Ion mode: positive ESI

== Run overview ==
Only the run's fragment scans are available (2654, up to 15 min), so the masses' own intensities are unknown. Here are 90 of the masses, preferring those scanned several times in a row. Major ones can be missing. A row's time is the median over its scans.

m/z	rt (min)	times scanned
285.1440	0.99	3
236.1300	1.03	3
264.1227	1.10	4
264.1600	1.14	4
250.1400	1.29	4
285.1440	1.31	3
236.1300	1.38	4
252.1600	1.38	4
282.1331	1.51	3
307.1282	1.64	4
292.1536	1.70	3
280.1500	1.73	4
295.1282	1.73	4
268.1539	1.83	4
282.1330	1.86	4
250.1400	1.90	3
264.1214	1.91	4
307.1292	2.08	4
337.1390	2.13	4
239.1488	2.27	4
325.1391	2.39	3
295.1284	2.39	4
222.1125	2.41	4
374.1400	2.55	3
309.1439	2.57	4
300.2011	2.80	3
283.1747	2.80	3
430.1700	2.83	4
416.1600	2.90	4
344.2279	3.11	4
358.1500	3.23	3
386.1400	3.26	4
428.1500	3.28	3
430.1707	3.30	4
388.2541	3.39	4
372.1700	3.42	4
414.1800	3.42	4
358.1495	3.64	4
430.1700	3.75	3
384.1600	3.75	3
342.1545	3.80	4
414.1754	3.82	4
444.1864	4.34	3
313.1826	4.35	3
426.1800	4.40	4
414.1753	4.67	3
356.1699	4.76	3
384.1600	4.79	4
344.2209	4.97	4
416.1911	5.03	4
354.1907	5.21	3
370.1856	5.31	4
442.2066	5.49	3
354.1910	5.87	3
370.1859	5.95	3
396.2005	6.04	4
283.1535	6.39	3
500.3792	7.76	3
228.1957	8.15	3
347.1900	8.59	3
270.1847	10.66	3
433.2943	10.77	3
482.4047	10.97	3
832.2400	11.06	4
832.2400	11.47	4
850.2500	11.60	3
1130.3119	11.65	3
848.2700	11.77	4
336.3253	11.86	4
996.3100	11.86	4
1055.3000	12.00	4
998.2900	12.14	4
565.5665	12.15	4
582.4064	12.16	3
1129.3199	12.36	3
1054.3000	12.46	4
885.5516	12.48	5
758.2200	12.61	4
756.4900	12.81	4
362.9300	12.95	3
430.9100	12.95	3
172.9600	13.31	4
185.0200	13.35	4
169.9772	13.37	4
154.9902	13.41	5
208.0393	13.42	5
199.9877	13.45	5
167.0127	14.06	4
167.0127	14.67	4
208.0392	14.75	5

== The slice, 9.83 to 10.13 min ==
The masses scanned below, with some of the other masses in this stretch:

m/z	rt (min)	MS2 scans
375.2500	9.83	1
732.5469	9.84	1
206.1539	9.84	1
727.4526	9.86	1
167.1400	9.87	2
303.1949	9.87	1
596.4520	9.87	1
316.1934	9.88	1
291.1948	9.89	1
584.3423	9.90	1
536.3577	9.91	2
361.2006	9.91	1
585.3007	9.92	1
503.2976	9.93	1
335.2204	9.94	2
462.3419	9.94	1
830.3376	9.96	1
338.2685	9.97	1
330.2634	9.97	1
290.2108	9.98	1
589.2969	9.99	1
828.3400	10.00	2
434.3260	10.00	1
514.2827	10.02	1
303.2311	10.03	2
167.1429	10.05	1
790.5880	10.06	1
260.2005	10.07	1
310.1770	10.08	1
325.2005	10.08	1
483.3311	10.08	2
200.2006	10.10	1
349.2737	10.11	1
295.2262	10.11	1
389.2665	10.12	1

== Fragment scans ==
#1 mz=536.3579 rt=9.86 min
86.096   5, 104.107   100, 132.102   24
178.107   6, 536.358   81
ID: Ion formula C30H50NO7+; adduct and structure open. A better scan would help confirm this. (p = 0.97).
Peaks:
- 86.096 C5H12N+
- 104.107 C5H14NO+
- 132.102 C6H14NO2+
- 178.107 C7H16NO4+
- 536.358 C30H50NO7+ precursor

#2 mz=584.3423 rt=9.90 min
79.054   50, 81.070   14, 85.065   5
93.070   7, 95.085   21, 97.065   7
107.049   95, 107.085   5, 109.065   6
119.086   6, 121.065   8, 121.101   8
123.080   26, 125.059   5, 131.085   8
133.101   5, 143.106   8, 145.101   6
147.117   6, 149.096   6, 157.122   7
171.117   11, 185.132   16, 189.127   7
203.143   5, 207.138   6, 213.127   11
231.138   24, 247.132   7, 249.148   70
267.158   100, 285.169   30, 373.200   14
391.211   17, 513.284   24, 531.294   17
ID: Ion C30H50NO10+, likely [M+NH4]+ of C30H46O10; structure open. (p = 0.98).
Peaks:
- 79.054 C6H7+
- 81.070 C6H9+
- 85.065 C5H9O+
- 93.070 C7H9+
- 95.085 C7H11+
- 97.065 C6H9O+
- 107.049 C7H7O+
- 107.085 C8H11+
- 109.065 C7H9O+
- 119.086 C9H11+
- 121.065 C8H9O+
- 121.101 C9H13+
- 123.080 C8H11O+
- 125.059 C7H9O2+
- 131.085 C10H11+
- 133.101 C10H13+
- 143.106 C8H15O2+
- 145.101 C11H13+
- 147.117 C11H15+
- 149.096 C10H13O+
- 157.122 C9H17O2+
- 171.117 C13H15+
- 185.132 C14H17+
- 189.127 C13H17O+
- 203.143 C14H19O+
- 207.138 C13H19O2+
- 213.127 C15H17O+
- 231.138 C15H19O2+
- 247.132 C15H19O3+
- 249.148 C15H21O3+
- 267.158 C15H23O4+
- 285.169 C15H25O5+
- 391.211 C22H31O6+
- 513.284 C30H41O7+
- 531.294 C30H43O8+

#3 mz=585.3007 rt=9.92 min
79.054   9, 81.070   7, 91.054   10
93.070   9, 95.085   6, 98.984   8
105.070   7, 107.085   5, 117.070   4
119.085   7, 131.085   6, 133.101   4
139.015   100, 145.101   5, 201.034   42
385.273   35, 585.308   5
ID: By mass alone: 131.085 C10H11+, 119.085 C9H11+, 107.085 C8H11+, 105.070 C8H9+, 95.085 C7H11+, 93.070 C7H9+, 91.054 C7H7+, 81.070 C6H9+, 79.054 C6H7+. Formula candidates: C26H50O12P+, score 0.28; C31H46NaO9+, score 0.11. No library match.

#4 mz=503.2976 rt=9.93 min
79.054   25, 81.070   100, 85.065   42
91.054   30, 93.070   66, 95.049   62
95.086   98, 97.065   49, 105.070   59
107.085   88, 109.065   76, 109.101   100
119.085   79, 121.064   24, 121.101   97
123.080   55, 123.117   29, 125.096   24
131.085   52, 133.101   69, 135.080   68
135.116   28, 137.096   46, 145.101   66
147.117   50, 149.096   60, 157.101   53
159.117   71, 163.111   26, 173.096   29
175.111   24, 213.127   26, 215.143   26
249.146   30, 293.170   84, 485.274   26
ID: Ion C27H44NaO7+, likely [M+Na]+ of C27H44O7; structure open. (p = 0.73).
Peaks:
- 79.054 C6H7+
- 81.070 C6H9+
- 85.065 C5H9O+
- 91.054 C7H7+
- 93.070 C7H9+
- 95.049 C6H7O+
- 95.086 C7H11+
- 97.065 C6H9O+
- 105.070 C8H9+
- 107.085 C8H11+
- 109.065 C7H9O+
- 109.101 C8H13+
- 119.085 C9H11+
- 121.064 C8H9O+
- 121.101 C9H13+
- 123.080 C8H11O+
- 123.117 C9H15+
- 125.096 C8H13O+
- 131.085 C10H11+
- 133.101 C10H13+
- 135.080 C9H11O+
- 135.116 C10H15+
- 137.096 C9H13O+
- 145.101 C11H13+
- 147.117 C11H15+
- 149.096 C10H13O+
- 157.101 C12H13+
- 159.117 C12H15+
- 163.111 C11H15O+
- 173.096 C12H13O+
- 175.111 C12H15O+
- 213.127 C15H17O+
- 215.143 C15H19O+
- 249.146 C13H22NaO3+

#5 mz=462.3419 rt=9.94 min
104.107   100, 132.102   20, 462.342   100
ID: [M+H]+ of C24H47NO7; a weak lead is LDGCC 14:0, CCCCCCCCCCCCCC(=O)OCC(O)COC(OCC[N+](C)(C)C)C(=O)[O-] or something close to it. (p = 0.66).
Peaks:
- 104.107 C5H14NO+
- 132.102 C6H14NO2+
- 462.342 C24H48NO7+ precursor
Possible structures for C24H47NO7 [M+H]+ (probability):
- LDGCC 14:0, CCCCCCCCCCCCCC(=O)OCC(O)COC(OCC[N+](C)(C)C)C(=O)[O-]: 44%
- something else: 56%

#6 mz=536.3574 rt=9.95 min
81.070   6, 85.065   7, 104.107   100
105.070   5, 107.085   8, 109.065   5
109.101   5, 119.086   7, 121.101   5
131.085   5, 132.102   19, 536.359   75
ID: Likely LDGCC 20:5, CCC=CCC=CCC=CCC=CCC=CCCCC(=O)OCC(O)COC(OCC[N+](C)(C)C)C(=O)[O-] or a close isomer (C30H49NO7, [M+H]+). (p = 0.76).
Peaks:
- 81.070 C6H9+
- 85.065 C5H9O+
- 104.107 C5H14NO+
- 105.070 C8H9+
- 107.085 C8H11+
- 109.065 C7H9O+
- 109.101 C8H13+
- 119.086 C9H11+
- 121.101 C9H13+
- 131.085 C10H11+
- 132.102 C6H14NO2+
- 536.359 C30H50NO7+ precursor
Possible structures for C30H49NO7 [M+H]+ (probability):
- LDGCC 20:5, CCC=CCC=CCC=CCC=CCC=CCCCC(=O)OCC(O)COC(OCC[N+](C)(C)C)C(=O)[O-]: 23%
- something else: 77%

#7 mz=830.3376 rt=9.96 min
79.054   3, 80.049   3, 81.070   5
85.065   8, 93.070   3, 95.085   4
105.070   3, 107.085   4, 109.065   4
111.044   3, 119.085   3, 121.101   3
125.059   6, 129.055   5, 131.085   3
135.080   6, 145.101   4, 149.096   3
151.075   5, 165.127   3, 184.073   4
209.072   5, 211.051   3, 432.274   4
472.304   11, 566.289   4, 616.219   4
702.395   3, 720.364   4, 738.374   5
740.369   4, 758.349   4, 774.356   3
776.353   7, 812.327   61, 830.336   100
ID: Mass differences fit H2O to 812.327. By mass alone: 145.101 C11H13+, 135.080 C9H11O+, 129.055 C6H9O3+, 125.059 C7H9O2+, 111.044 C6H7O2+, 109.065 C7H9O+, 107.085 C8H11+, 105.070 C8H9+, 95.085 C7H11+, 93.070 C7H9+, 85.065 C5H9O+, 81.070 C6H9+, 79.054 C6H7+. Formula: undetermined. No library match.

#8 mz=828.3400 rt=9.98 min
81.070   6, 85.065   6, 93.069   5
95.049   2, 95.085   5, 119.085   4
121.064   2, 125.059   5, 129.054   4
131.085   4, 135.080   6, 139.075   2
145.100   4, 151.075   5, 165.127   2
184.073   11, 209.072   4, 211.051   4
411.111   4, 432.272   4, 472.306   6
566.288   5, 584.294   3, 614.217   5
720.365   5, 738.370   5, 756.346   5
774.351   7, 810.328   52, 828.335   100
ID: Mass differences fit H2O to 810.328. By mass alone: 145.100 C11H13+, 131.085 C10H11+, 129.054 C6H9O3+, 119.085 C9H11+, 95.085 C7H11+, 93.069 C7H9+, 81.070 C6H9+. Formula: undetermined. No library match.

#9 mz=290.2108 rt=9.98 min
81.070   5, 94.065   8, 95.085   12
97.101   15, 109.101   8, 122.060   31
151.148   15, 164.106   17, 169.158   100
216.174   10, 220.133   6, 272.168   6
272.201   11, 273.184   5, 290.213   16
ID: Ion C18H28NO2+, likely [M+H]+ of C18H27NO2; structure open. (p = 0.87).
Peaks:
- 81.070 C6H9+
- 94.065 C6H8N+
- 95.085 C7H11+
- 97.101 C7H13+
- 109.101 C8H13+
- 122.060 C7H8NO+
- 151.148 C11H19+
- 164.106 C10H14NO+
- 169.158 C11H21O+
- 216.174 C15H22N+
- 220.133 C13H18NO2+
- 272.201 C18H26NO+
- 273.184 C18H25O2+
- 290.213 C18H28NO2+ precursor

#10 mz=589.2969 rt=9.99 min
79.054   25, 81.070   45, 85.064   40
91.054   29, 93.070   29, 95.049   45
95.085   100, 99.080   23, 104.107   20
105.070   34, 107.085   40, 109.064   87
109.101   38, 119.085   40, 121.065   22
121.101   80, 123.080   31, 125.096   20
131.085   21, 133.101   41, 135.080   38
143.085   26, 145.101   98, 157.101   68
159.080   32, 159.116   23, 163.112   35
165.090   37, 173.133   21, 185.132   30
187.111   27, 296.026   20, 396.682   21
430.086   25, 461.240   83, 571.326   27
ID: By mass alone: 173.133 C13H17+, 163.112 C11H15O+, 159.116 C12H15+, 157.101 C12H13+, 145.101 C11H13+, 143.085 C11H11+, 133.101 C10H13+, 131.085 C10H11+, 125.096 C8H13O+, 121.101 C9H13+, 121.065 C8H9O+, 119.085 C9H11+, 109.101 C8H13+, 107.085 C8H11+, 105.070 C8H9+, 104.107 C5H14NO+, 99.080 C6H11O+, 95.085 C7H11+, 95.049 C6H7O+, 93.070 C7H9+, 91.054 C7H7+, 81.070 C6H9+, 79.054 C6H7+. Possible markers: 104.107 (choline), 91.054 (benzyl or tropylium). Formula: undetermined. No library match.

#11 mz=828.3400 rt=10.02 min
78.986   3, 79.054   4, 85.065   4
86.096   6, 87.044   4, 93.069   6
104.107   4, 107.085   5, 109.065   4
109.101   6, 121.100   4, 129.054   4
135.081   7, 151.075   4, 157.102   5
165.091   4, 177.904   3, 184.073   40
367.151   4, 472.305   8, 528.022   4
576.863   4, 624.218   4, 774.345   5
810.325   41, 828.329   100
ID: By mass alone: 135.081 C9H11O+, 129.054 C6H9O3+, 121.100 C9H13+, 109.101 C8H13+, 109.065 C7H9O+, 107.085 C8H11+, 104.107 C5H14NO+, 93.069 C7H9+, 87.044 C4H7O2+, 86.096 C5H12N+, 85.065 C5H9O+, 79.054 C6H7+. Formula: undetermined. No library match.

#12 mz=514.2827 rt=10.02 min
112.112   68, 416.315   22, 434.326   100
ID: Mass differences fit SO3 to 434.326. Formula candidates: C26H44NO7S+, score 0.65; C26H46NO5P2+, score 0.10. If C26H44NO7S+: assigned ions: 434.326 C26H44NO4+, 416.315 C26H42NO3+, 112.112 C7H14N+. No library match.

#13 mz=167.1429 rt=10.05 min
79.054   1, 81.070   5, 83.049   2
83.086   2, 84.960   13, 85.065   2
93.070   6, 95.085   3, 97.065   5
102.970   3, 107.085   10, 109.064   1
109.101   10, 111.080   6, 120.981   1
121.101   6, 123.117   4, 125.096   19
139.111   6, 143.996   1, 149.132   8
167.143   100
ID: Ion C11H19O+, likely [M+H]+ of C11H18O; structure open. (p = 0.81).
Peaks:
- 79.054 C6H7+
- 81.070 C6H9+
- 83.049 C5H7O+
- 83.086 C6H11+
- 85.065 C5H9O+
- 93.070 C7H9+
- 95.085 C7H11+
- 97.065 C6H9O+
- 107.085 C8H11+
- 109.064 C7H9O+
- 109.101 C8H13+
- 111.080 C7H11O+
- 121.101 C9H13+
- 123.117 C9H15+
- 125.096 C8H13O+
- 139.111 C9H15O+
- 149.132 C11H17+
- 167.143 C11H19O+ precursor

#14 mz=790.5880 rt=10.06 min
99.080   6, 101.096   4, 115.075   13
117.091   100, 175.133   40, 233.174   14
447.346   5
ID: [M+NH4]+ of C39H80O14, probably CC(O)COC(C)COC(C)COC(C)COC(C)COC(C)COC(C)COC(C)COC(C)COC(C)COC(C)COC(C)COC(C)CO. (p = 0.76). Likely class: Organooxygen compounds.
Peaks:
- 99.080 C6H11O+
- 101.096 C6H13O+
- 115.075 C6H11O2+
- 117.091 C6H13O2+
- 175.133 C9H19O3+
- 233.174 C12H25O4+
Possible structures for C39H80O14 [M+NH4]+ (probability):
- CC(O)COC(C)COC(C)COC(C)COC(C)COC(C)COC(C)COC(C)COC(C)COC(C)COC(C)COC(C)COC(C)CO: 76%
- something else: 24%

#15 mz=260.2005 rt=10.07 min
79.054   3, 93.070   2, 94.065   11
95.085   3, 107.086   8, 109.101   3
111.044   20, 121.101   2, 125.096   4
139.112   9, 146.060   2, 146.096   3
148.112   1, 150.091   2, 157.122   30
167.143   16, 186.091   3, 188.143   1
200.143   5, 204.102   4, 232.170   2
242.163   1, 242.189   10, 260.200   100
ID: Ion formula C17H26NO+; adduct and structure open. (p = 0.97).
Peaks:
- 79.054 C6H7+
- 93.070 C7H9+
- 94.065 C6H8N+
- 95.085 C7H11+
- 107.086 C8H11+
- 109.101 C8H13+
- 121.101 C9H13+
- 125.096 C8H13O+
- 139.112 C9H15O+
- 146.060 C9H8NO+
- 146.096 C10H12N+
- 148.112 C10H14N+
- 150.091 C9H12NO+
- 167.143 C11H19O+
- 188.143 C13H18N+
- 200.143 C14H18N+
- 242.189 C17H24N+
- 260.200 C17H26NO+ precursor

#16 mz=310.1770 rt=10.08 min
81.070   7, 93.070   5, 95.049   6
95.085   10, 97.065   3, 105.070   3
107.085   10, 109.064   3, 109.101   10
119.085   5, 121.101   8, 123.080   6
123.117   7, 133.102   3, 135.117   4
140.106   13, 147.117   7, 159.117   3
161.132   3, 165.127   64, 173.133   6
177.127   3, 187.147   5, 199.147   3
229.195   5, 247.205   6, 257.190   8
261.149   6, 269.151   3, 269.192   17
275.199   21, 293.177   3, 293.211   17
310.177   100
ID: Tentative composition C18H25NNaO2+. Another ion of the same compound would help confirm this. (p = 0.89).
Peaks:
- 81.070 C6H9+
- 93.070 C7H9+
- 95.049 C6H7O+
- 95.085 C7H11+
- 97.065 C6H9O+
- 105.070 C8H9+
- 107.085 C8H11+
- 109.064 C7H9O+
- 109.101 C8H13+
- 119.085 C9H11+
- 121.101 C9H13+
- 123.080 C8H11O+
- 123.117 C9H15+
- 133.102 C10H13+
- 135.117 C10H15+
- 140.106 C8H14NO+
- 147.117 C11H15+
- 159.117 C12H15+
- 161.132 C12H17+
- 165.127 C11H17O+
- 173.133 C13H17+
- 177.127 C12H17O+
- 187.147 C14H19+
- 199.147 C15H19+
- 229.195 C17H25+
- 257.190 C18H25O+
- 269.151 C16H22NaO2+
- 310.177 C18H25NNaO2+ precursor

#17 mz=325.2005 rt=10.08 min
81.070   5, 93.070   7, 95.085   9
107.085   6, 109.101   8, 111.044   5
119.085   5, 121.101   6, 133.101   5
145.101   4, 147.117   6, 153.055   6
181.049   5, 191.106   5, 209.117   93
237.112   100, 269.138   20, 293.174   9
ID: Ion C18H29O5+, likely [M+H]+ of C18H28O5; structure open. A better scan would help confirm this. (p = 0.77).
Peaks:
- 81.070 C6H9+
- 93.070 C7H9+
- 95.085 C7H11+
- 107.085 C8H11+
- 109.101 C8H13+
- 111.044 C6H7O2+
- 119.085 C9H11+
- 121.101 C9H13+
- 133.101 C10H13+
- 145.101 C11H13+
- 147.117 C11H15+
- 153.055 C8H9O3+
- 181.049 C9H9O4+
- 191.106 C12H15O2+
- 209.117 C12H17O3+
- 237.112 C13H17O4+
- 269.138 C14H21O5+
- 293.174 C17H25O4+

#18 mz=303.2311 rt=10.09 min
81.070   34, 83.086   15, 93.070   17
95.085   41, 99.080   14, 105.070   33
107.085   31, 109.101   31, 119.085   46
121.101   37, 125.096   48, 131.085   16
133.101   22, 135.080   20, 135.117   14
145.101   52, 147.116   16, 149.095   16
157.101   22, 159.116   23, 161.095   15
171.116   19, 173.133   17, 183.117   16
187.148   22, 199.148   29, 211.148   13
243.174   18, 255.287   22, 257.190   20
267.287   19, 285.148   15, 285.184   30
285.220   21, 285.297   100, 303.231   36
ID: Ion formula C20H31O2+; adduct and structure open. (p = 1.00).
Peaks:
- 81.070 C6H9+
- 83.086 C6H11+
- 93.070 C7H9+
- 95.085 C7H11+
- 99.080 C6H11O+
- 105.070 C8H9+
- 107.085 C8H11+
- 109.101 C8H13+
- 119.085 C9H11+
- 121.101 C9H13+
- 125.096 C8H13O+
- 131.085 C10H11+
- 133.101 C10H13+
- 135.080 C9H11O+
- 135.117 C10H15+
- 145.101 C11H13+
- 147.116 C11H15+
- 149.095 C10H13O+
- 157.101 C12H13+
- 159.116 C12H15+
- 161.095 C11H13O+
- 171.116 C13H15+
- 173.133 C13H17+
- 187.148 C14H19+
- 199.148 C15H19+
- 243.174 C17H23O+
- 257.190 C18H25O+
- 285.220 C20H29O+
- 303.231 C20H31O2+ precursor

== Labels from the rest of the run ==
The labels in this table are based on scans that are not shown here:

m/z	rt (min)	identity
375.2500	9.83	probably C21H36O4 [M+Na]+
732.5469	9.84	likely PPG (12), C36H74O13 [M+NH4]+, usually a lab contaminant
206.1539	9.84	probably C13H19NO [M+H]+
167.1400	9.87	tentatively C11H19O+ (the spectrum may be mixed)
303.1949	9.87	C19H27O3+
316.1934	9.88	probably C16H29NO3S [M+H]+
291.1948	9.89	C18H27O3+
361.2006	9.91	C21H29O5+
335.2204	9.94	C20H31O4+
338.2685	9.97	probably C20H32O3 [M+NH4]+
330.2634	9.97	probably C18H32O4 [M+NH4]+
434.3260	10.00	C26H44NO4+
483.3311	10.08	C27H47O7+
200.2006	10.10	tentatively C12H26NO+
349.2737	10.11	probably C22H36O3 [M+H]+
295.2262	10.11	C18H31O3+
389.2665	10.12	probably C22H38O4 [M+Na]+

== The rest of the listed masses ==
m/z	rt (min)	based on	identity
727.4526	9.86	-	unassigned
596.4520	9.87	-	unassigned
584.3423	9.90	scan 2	probably C30H46O10 [M+NH4]+
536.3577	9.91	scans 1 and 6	likely LDGCC 20:5 or an isomer, C30H49NO7 [M+H]+
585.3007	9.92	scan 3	unassigned
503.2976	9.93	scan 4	probably C27H44O7 [M+Na]+
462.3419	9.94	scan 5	tentatively LDGCC 14:0 or an isomer, C24H47NO7 [M+H]+
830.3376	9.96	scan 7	unassigned
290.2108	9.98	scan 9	probably C18H27NO2 [M+H]+
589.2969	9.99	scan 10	unassigned
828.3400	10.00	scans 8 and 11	unassigned
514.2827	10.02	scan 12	unassigned
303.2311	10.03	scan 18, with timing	probably [M+H-H2O]+ of the molecule that gives 338.2685 (C20H32O3)
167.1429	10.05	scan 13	probably C11H18O [M+H]+
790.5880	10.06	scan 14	likely CC(O)COC(C)COC(C)COC(C)COC(C)COC(C)COC(C)COC(C)COC(C)COC(C)COC(C)COC(C)COC(C)CO, C39H80O14 [M+NH4]+, usually a lab contaminant
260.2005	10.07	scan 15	C17H26NO+
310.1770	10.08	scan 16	tentatively C18H25NNaO2+
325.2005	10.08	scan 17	probably C18H28O5 [M+H]+

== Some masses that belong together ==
- At 9.97 min, 2 masses probably come from one molecule, C20H32O3: 338.2685 [M+NH4]+ and 303.2311 [M+H-H2O]+.